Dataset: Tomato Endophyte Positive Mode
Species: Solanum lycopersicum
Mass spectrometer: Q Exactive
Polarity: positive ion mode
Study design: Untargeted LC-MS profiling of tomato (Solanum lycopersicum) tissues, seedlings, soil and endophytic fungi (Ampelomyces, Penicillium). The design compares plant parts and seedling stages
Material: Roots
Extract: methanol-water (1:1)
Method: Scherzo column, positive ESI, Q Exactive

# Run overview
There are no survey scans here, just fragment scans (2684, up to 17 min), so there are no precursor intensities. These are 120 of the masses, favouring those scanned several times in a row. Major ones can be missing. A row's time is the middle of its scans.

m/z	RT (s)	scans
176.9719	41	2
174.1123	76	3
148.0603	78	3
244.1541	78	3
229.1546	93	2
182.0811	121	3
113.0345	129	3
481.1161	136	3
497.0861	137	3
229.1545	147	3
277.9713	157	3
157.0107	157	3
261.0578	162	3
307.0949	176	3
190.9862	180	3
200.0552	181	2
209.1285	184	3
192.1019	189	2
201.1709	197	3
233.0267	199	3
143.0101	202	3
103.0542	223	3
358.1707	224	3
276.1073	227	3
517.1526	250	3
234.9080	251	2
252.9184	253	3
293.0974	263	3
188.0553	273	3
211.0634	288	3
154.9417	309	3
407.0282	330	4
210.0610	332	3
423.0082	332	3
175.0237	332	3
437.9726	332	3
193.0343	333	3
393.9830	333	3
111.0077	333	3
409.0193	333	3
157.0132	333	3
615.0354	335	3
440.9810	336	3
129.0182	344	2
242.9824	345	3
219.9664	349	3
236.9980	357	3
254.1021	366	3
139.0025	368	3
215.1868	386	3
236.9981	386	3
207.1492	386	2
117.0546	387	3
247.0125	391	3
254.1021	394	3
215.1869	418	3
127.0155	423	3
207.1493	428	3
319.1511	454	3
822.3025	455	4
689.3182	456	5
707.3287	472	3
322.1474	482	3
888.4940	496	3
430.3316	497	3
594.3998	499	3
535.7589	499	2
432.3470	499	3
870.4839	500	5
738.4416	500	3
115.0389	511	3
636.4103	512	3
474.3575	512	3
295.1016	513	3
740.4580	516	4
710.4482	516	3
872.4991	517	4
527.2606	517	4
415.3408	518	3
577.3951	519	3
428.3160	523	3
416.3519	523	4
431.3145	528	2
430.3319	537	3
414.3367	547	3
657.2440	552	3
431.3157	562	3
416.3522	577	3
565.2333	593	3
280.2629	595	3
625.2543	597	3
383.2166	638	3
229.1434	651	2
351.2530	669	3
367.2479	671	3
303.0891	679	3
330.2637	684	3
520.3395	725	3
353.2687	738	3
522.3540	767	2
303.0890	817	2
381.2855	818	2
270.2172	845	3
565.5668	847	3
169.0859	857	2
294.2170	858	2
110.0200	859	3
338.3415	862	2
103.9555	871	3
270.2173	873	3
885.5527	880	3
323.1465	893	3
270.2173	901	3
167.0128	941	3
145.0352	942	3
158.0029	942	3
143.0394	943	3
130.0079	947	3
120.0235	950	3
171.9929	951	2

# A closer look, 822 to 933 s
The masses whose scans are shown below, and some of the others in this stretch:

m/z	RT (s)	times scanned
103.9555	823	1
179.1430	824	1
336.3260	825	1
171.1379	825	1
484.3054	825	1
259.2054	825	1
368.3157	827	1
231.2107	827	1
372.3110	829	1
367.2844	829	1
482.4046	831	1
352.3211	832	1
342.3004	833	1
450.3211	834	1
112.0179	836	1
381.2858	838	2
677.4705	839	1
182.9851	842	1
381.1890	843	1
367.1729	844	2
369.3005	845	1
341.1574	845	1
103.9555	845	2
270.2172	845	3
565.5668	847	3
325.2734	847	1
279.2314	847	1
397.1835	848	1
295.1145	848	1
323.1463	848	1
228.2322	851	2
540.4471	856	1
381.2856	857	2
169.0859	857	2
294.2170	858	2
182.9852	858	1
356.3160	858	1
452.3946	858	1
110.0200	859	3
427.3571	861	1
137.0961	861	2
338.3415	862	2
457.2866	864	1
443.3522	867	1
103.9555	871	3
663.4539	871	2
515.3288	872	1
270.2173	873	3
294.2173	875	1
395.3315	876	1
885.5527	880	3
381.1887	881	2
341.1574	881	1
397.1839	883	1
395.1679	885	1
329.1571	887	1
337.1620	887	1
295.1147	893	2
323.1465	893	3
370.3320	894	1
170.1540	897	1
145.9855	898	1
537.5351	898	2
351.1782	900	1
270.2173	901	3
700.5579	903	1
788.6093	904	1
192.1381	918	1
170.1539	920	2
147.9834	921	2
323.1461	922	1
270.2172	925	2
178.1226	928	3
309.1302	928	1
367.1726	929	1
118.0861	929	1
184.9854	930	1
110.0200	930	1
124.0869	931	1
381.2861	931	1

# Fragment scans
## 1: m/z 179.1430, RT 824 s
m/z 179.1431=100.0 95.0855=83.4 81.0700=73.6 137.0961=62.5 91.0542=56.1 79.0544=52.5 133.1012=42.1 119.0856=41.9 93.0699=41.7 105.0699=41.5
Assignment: Fragment formulas: 137.0961 C9H13O+, 133.1012 C10H13+, 95.0855 C7H11+, 91.0542 C7H7+, 81.0700 C6H9+, 79.0544 C6H7+. Composition C12H19O+; not identified further.

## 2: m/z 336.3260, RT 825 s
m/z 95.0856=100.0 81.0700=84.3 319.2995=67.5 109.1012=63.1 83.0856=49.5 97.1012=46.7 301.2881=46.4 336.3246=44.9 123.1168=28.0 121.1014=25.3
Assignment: Assigned ions: 319.2995 C22H39O+, 109.1012 C8H13+, 95.0856 C7H11+, 81.0700 C6H9+. Likely formula C22H41NO ([M+H]+, ion C22H42NO+).

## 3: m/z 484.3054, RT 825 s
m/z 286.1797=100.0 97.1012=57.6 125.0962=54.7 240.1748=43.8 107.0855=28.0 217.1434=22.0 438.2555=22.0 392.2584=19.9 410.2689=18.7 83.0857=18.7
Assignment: Fragments: 286.1797 C18H24NO2+, 240.1748 C17H22N+, 217.1434 C11H21O4+, 125.0962 C8H13O+, 107.0855 C8H11+, 97.1012 C7H13+. Composition C29H42NO5+; not identified further.

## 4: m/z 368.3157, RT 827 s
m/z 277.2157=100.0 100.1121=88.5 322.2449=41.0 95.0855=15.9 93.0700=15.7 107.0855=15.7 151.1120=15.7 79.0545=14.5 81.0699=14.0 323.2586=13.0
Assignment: Precursor loses C2H7N to 323.2586. Tentative composition C22H42NO3+. The call may need more than this one scan.

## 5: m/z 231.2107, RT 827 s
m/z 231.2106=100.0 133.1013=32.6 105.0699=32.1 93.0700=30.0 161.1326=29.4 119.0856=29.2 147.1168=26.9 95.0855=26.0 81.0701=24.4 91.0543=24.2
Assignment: Assigned product ions: 161.1326 C12H17+, 147.1168 C11H15+, 133.1013 C10H13+, 119.0856 C9H11+, 105.0699 C8H9+, 93.0700 C7H9+. Composition C17H27+; not identified further.

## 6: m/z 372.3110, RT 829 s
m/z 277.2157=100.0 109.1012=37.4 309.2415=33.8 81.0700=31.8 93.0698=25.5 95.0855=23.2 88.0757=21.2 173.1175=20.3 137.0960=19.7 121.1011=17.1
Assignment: Assigned product ions: 309.2415 C19H33O3+, 277.2157 C18H29O2+, 109.1012 C8H13+, 95.0855 C7H11+, 93.0698 C7H9+, 81.0700 C6H9+. Tentative composition C21H42NO4+.

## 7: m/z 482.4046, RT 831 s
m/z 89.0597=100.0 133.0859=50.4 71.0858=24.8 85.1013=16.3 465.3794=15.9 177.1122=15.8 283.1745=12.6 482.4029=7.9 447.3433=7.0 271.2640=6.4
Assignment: Fragments: 465.3794 C25H53O7+, 283.1745 C12H27O7+, 85.1013 C6H13+, 71.0858 C5H11+. Likely formula C25H52O7 ([M+NH4]+, ion C25H56NO7+). Likely class: Organooxygen compounds.

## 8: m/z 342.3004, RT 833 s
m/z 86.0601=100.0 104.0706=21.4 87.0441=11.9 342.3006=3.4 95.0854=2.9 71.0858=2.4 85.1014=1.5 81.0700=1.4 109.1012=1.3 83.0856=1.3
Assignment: Fragments: 104.0706 C4H10NO2+, 95.0854 C7H11+, 87.0441 C4H7O2+, 86.0601 C4H8NO+, 85.1014 C6H13+, 71.0858 C5H11+. [M+H]+, C20H39NO3, CCCCCCCCCCCCCCCC(=O)NCCCC(=O)O, GABA-C16:0 [level 2] The spectrum does not separate it from N-Stearoylglycine.

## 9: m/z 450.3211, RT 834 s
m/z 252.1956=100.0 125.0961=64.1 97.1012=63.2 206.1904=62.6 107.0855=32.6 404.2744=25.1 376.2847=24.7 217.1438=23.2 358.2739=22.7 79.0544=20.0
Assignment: Fragments: 376.2847 C23H38NO3+, 252.1956 C15H26NO2+, 206.1904 C14H24N+, 125.0961 C8H13O+, 107.0855 C8H11+, 97.1012 C7H13+. Composition C26H44NO5+; not identified further.

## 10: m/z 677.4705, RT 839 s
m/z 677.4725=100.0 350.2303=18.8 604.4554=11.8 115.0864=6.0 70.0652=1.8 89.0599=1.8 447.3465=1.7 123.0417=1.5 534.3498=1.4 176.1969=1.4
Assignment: Small ions: 115.0864 C5H11N2O+, 89.0599 C4H9O2+, 70.0652 C4H8N+. No confident formula. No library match.

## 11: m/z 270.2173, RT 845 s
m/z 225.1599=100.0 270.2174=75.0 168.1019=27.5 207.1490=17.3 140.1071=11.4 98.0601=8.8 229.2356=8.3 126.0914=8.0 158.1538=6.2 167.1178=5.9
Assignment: Peaks explained: 225.1599 C12H21N2O2+, 168.1019 C9H14NO2+. Likely formula C14H27N3O2 ([M+H]+, ion C14H28N3O2+).

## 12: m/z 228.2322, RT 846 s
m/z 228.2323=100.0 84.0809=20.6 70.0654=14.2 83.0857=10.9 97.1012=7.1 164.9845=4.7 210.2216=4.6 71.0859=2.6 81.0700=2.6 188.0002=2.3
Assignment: Peaks explained: 84.0809 C5H10N+, 70.0654 C4H8N+. Likely formula C14H29NO ([M+H]+, ion C14H30NO+).
Ranked candidates for C14H29NO [M+H]+:
- 0.15 N-tetradecylidenehydroxylamine, CCCCCCCCCCCCCC=NO
- 0.85 something else

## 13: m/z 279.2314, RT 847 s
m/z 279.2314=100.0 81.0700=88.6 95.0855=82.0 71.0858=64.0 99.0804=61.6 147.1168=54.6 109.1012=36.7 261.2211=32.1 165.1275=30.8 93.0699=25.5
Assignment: Peaks explained: 99.0804 C6H11O+, 95.0855 C7H11+, 81.0700 C6H9+, 71.0858 C5H11+. Composition C18H31O2+; not identified further. Likely class: Fatty Acyls.

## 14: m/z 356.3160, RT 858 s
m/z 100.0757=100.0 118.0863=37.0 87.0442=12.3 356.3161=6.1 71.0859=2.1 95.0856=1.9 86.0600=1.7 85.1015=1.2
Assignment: Peaks explained: 118.0863 C5H12NO2+, 100.0757 C5H10NO+. Likely formula C21H41NO3 ([M+H]+, ion C21H42NO3+). Likely class: Fatty Acyls.

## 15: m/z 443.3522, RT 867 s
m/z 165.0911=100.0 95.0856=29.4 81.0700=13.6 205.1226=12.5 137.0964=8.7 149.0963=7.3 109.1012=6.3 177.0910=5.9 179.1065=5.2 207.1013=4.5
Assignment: Assigned ions: 165.0911 C10H13O2+, 95.0856 C7H11+, 81.0700 C6H9+. Composition C29H47O3+; not identified further. Likely class: Prenol lipids.

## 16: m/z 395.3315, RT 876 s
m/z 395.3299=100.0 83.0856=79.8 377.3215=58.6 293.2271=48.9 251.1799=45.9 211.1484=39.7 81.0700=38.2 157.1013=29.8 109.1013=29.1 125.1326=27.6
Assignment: Peaks explained: 377.3215 C28H41+, 83.0856 C6H11+. Composition C28H43O+; not identified further. Likely class: Steroids and steroid derivatives.
Ranked candidates for C28H42O [M+H]+:
- 0.10 CC(C)C(C)C=CC(C)C1CC=C2C3=C(CCC21C)C1(C)CCC(O)CC1=CC3
- 0.90 something else

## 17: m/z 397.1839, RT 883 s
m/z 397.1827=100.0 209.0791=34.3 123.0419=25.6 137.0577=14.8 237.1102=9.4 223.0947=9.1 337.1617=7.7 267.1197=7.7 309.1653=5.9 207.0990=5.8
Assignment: Fragments: 209.0791 C9H14NaO4+, 137.0577 C6H10NaO2+, 123.0419 C5H8NaO2+. Likely formula C18H30O8 ([M+Na]+, ion C18H30NaO8+).

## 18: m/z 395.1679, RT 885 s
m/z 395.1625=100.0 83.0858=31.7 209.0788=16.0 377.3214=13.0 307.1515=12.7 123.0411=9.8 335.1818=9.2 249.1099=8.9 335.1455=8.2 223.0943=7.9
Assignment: Precursor loses C6H10O4 to 249.1099. Small ions: 83.0858 C6H11+. No confident formula. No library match.

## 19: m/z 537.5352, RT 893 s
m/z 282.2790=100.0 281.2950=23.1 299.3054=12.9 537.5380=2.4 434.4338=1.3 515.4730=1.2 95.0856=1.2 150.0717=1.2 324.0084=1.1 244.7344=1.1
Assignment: Fragment formulas: 299.3054 C18H39N2O+, 282.2790 C18H36NO+, 281.2950 C18H37N2+. [M+H]+ of C34H68N2O2; probably N-[2-(hexadecanoylamino)ethyl]hexadecanamide, CCCCCCCCCCCCCCCC(=O)NCCNC(=O)CCCCCCCCCCCCCCC or a near isomer. Likely class: Fatty Acyls.

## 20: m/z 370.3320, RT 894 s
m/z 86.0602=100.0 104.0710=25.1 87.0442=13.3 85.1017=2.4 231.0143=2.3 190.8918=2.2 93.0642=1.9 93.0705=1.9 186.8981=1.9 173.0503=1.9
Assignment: Fragment formulas: 104.0710 C4H10NO2+, 87.0442 C4H7O2+, 86.0602 C4H8NO+. Likely formula C22H43NO3 ([M+H]+, ion C22H44NO3+). Likely class: Fatty Acyls.
Ranked candidates for C22H43NO3 [M+H]+:
- 0.24 N-Stearoyl GABA, CCCCCCCCCCCCCCCCCC(=O)NCCCC(=O)O
- 0.76 something else

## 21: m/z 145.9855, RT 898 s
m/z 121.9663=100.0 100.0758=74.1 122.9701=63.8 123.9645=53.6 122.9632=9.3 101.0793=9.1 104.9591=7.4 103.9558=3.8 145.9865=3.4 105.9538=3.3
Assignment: Likely inorganic or metal-containing ion.

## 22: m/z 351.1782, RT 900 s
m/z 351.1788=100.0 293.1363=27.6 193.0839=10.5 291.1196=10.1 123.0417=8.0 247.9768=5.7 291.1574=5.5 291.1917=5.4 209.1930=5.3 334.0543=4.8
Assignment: Precursor loses C2H4O2 to 291.1574. Assigned product ions: 293.1363 C14H22NaO5+, 291.1196 C14H20NaO5+, 193.0839 C9H14NaO3+, 123.0417 C5H8NaO2+. Tentative composition C17H28NaO6+.

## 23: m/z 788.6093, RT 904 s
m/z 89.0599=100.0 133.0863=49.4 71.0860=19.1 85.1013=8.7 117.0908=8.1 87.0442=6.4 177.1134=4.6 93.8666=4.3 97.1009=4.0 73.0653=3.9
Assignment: Peaks explained: 133.0863 C6H13O3+, 117.0908 C6H13O2+, 89.0599 C4H9O2+, 87.0442 C4H7O2+, 85.1013 C6H13+, 71.0860 C5H11+. [M+NH4]+ of C40H82O13; a weak lead is CCCCCCCCCCCCCCCCOCCOCCOCCOCCOCCOCCOCCOCCOCCOCCOCCOCCO or something close to it. Likely class: Organooxygen compounds.
Ranked candidates for C40H82O13 [M+NH4]+:
- 0.38 CCCCCCCCCCCCCCCCOCCOCCOCCOCCOCCOCCOCCOCCOCCOCCOCCOCCO
- 0.05 CCCCCCCCC(CCCCCC)COCCOCCOCCOCCOCCOCCOCCOCCOCCOCCOCCOCCO
- 0.04 CCCCCCCCCCCCC(CC)COCCOCCOCCOCCOCCOCCOCCOCCOCCOCCOCCOCCO
- 0.53 something else

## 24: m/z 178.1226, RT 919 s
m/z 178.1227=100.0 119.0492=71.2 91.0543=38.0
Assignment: Precursor loses C3H9N to 119.0492. Assigned product ions: 119.0492 C8H7O+, 91.0543 C7H7+. Composition C11H16NO+; not identified further.
Ranked candidates for C11H16NO [M]+:
- 0.28 trimethyl(phenacyl)azanium, C[N+](C)(C)CC(=O)c1ccccc1
- 0.18 (2-formylphenyl)methyl-trimethylazanium, C[N+](C)(C)Cc1ccccc1C=O
- 0.13 [(E)-2-(4-hydroxyphenyl)ethenyl]-trimethylazanium, C[N+](C)(C)C=Cc1ccc(O)cc1
- 0.05 trimethyl-(4-methylbenzoyl)azanium, Cc1ccc(C(=O)[N+](C)(C)C)cc1
- 0.36 something else

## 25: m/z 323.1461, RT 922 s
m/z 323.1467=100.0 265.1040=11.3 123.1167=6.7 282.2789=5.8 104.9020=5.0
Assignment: Fragment formulas: 265.1040 C12H18NaO5+, 123.1167 C9H15+. Tentative composition C15H24NaO6+.

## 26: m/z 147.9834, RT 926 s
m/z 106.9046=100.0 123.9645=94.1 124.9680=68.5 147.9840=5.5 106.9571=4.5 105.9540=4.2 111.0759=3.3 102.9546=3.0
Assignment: Likely inorganic or metal-containing ion.

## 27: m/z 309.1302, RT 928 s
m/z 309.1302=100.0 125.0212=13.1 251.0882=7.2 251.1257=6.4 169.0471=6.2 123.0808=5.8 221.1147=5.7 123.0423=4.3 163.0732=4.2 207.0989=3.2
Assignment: Precursor loses C6H10O4 to 163.0732. Small ions: 123.0808 C8H11O+. Ranked ion formulas (unconfirmed): C14H22NaO6+ 0.17. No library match.

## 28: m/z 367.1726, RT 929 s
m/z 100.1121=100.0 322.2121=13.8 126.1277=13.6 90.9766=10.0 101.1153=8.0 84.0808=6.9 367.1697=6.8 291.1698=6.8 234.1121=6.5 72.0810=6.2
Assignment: Small ions: 126.1277 C8H16N+, 100.1121 C6H14N+, 84.0808 C5H10N+, 72.0810 C4H10N+. No confident formula. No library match.

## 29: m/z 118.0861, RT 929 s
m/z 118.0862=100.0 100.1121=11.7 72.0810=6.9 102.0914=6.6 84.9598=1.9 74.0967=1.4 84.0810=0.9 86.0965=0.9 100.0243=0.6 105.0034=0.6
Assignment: Precursor loses CO2 to 74.0967, CH2O2 to 72.0810. Fragment formulas: 74.0967 C4H12N+, 72.0810 C4H10N+. Composition C5H12NO2+; not identified further.

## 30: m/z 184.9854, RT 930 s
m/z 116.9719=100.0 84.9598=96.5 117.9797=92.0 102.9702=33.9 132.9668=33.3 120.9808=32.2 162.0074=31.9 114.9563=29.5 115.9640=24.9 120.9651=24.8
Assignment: Likely inorganic or metal-containing ion.

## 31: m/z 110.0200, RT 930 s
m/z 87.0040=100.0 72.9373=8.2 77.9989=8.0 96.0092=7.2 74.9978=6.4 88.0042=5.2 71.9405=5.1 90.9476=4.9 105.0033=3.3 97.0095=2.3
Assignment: Likely inorganic or metal-containing ion.

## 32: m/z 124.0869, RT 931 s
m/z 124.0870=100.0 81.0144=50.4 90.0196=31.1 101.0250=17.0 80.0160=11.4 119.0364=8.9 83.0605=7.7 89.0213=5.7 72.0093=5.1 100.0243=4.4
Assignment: Likely formula C6H9N3 ([M+H]+, ion C6H10N3+).

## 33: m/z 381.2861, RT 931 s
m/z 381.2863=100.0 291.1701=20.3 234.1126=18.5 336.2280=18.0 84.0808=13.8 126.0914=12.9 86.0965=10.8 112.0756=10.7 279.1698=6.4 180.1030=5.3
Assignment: Precursor loses C2H7N to 336.2280. Small ions: 126.0914 C7H12NO+, 112.0756 C6H10NO+, 86.0965 C5H12N+, 84.0808 C5H10N+. Ranked ion formulas (unconfirmed): C20H37N4O3+ 0.14. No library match.

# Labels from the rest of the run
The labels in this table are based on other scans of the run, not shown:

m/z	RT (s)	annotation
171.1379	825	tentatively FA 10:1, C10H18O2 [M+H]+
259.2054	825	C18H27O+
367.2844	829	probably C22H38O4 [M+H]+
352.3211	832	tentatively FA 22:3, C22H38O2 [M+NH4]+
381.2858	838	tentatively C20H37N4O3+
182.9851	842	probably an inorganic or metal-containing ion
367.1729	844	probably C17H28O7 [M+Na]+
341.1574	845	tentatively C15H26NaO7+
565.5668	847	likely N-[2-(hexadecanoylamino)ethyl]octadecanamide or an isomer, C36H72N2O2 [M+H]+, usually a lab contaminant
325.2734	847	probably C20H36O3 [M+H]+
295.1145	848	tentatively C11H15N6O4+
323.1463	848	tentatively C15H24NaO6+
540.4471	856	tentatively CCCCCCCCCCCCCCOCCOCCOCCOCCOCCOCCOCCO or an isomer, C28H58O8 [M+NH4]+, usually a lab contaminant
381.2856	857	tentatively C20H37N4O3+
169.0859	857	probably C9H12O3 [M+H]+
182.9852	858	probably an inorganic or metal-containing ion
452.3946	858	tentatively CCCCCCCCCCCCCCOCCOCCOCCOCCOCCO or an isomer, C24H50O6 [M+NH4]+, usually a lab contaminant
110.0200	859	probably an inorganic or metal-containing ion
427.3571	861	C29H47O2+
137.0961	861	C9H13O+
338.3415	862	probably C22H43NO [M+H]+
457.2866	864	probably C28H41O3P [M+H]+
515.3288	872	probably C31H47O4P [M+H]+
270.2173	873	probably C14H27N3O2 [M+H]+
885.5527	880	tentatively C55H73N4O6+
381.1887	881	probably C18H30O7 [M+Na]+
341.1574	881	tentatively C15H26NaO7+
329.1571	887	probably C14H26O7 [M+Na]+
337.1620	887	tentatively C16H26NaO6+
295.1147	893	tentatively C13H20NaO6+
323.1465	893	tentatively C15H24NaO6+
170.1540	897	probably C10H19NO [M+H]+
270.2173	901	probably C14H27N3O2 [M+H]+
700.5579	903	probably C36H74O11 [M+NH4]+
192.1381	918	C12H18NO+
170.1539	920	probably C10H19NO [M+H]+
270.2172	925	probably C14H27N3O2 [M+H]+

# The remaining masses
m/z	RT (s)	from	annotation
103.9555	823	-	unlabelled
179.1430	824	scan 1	C12H19O+
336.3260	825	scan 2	probably C22H41NO [M+H]+
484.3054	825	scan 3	C29H42NO5+
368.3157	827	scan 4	tentatively C22H42NO3+
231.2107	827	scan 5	C17H27+
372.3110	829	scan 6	tentatively C21H42NO4+
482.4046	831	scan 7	probably C25H52O7 [M+NH4]+
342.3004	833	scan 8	putatively GABA-C16:0 or an isomer, C20H39NO3 [M+H]+
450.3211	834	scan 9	C26H44NO5+
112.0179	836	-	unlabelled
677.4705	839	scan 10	unlabelled
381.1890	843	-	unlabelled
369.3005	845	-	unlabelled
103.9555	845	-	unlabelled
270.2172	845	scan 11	probably C14H27N3O2 [M+H]+
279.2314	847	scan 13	C18H31O2+
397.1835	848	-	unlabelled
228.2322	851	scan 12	probably C14H29NO [M+H]+
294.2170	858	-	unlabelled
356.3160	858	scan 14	probably C21H41NO3 [M+H]+
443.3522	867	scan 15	C29H47O3+
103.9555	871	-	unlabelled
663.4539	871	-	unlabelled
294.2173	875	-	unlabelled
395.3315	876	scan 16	C28H43O+
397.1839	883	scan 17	probably C18H30O8 [M+Na]+
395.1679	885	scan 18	unlabelled
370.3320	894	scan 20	probably C22H43NO3 [M+H]+
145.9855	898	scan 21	probably an inorganic or metal-containing ion
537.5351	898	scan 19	likely N-[2-(hexadecanoylamino)ethyl]hexadecanamide or an isomer, C34H68N2O2 [M+H]+, usually a lab contaminant
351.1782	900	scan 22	tentatively C17H28NaO6+
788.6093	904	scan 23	tentatively CCCCCCCCCCCCCCCCOCCOCCOCCOCCOCCOCCOCCOCCOCCOCCOCCOCCO or an isomer, C40H82O13 [M+NH4]+, usually a lab contaminant
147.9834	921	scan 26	probably an inorganic or metal-containing ion
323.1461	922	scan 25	tentatively C15H24NaO6+
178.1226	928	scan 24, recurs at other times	C11H16NO+ (perhaps background, or a peak's tail)
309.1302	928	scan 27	unlabelled
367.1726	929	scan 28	unlabelled
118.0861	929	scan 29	probably C5H12NO2+
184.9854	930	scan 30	probably an inorganic or metal-containing ion
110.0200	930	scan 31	probably an inorganic or metal-containing ion
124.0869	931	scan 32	probably C6H9N3 [M+H]+
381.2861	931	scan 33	unlabelled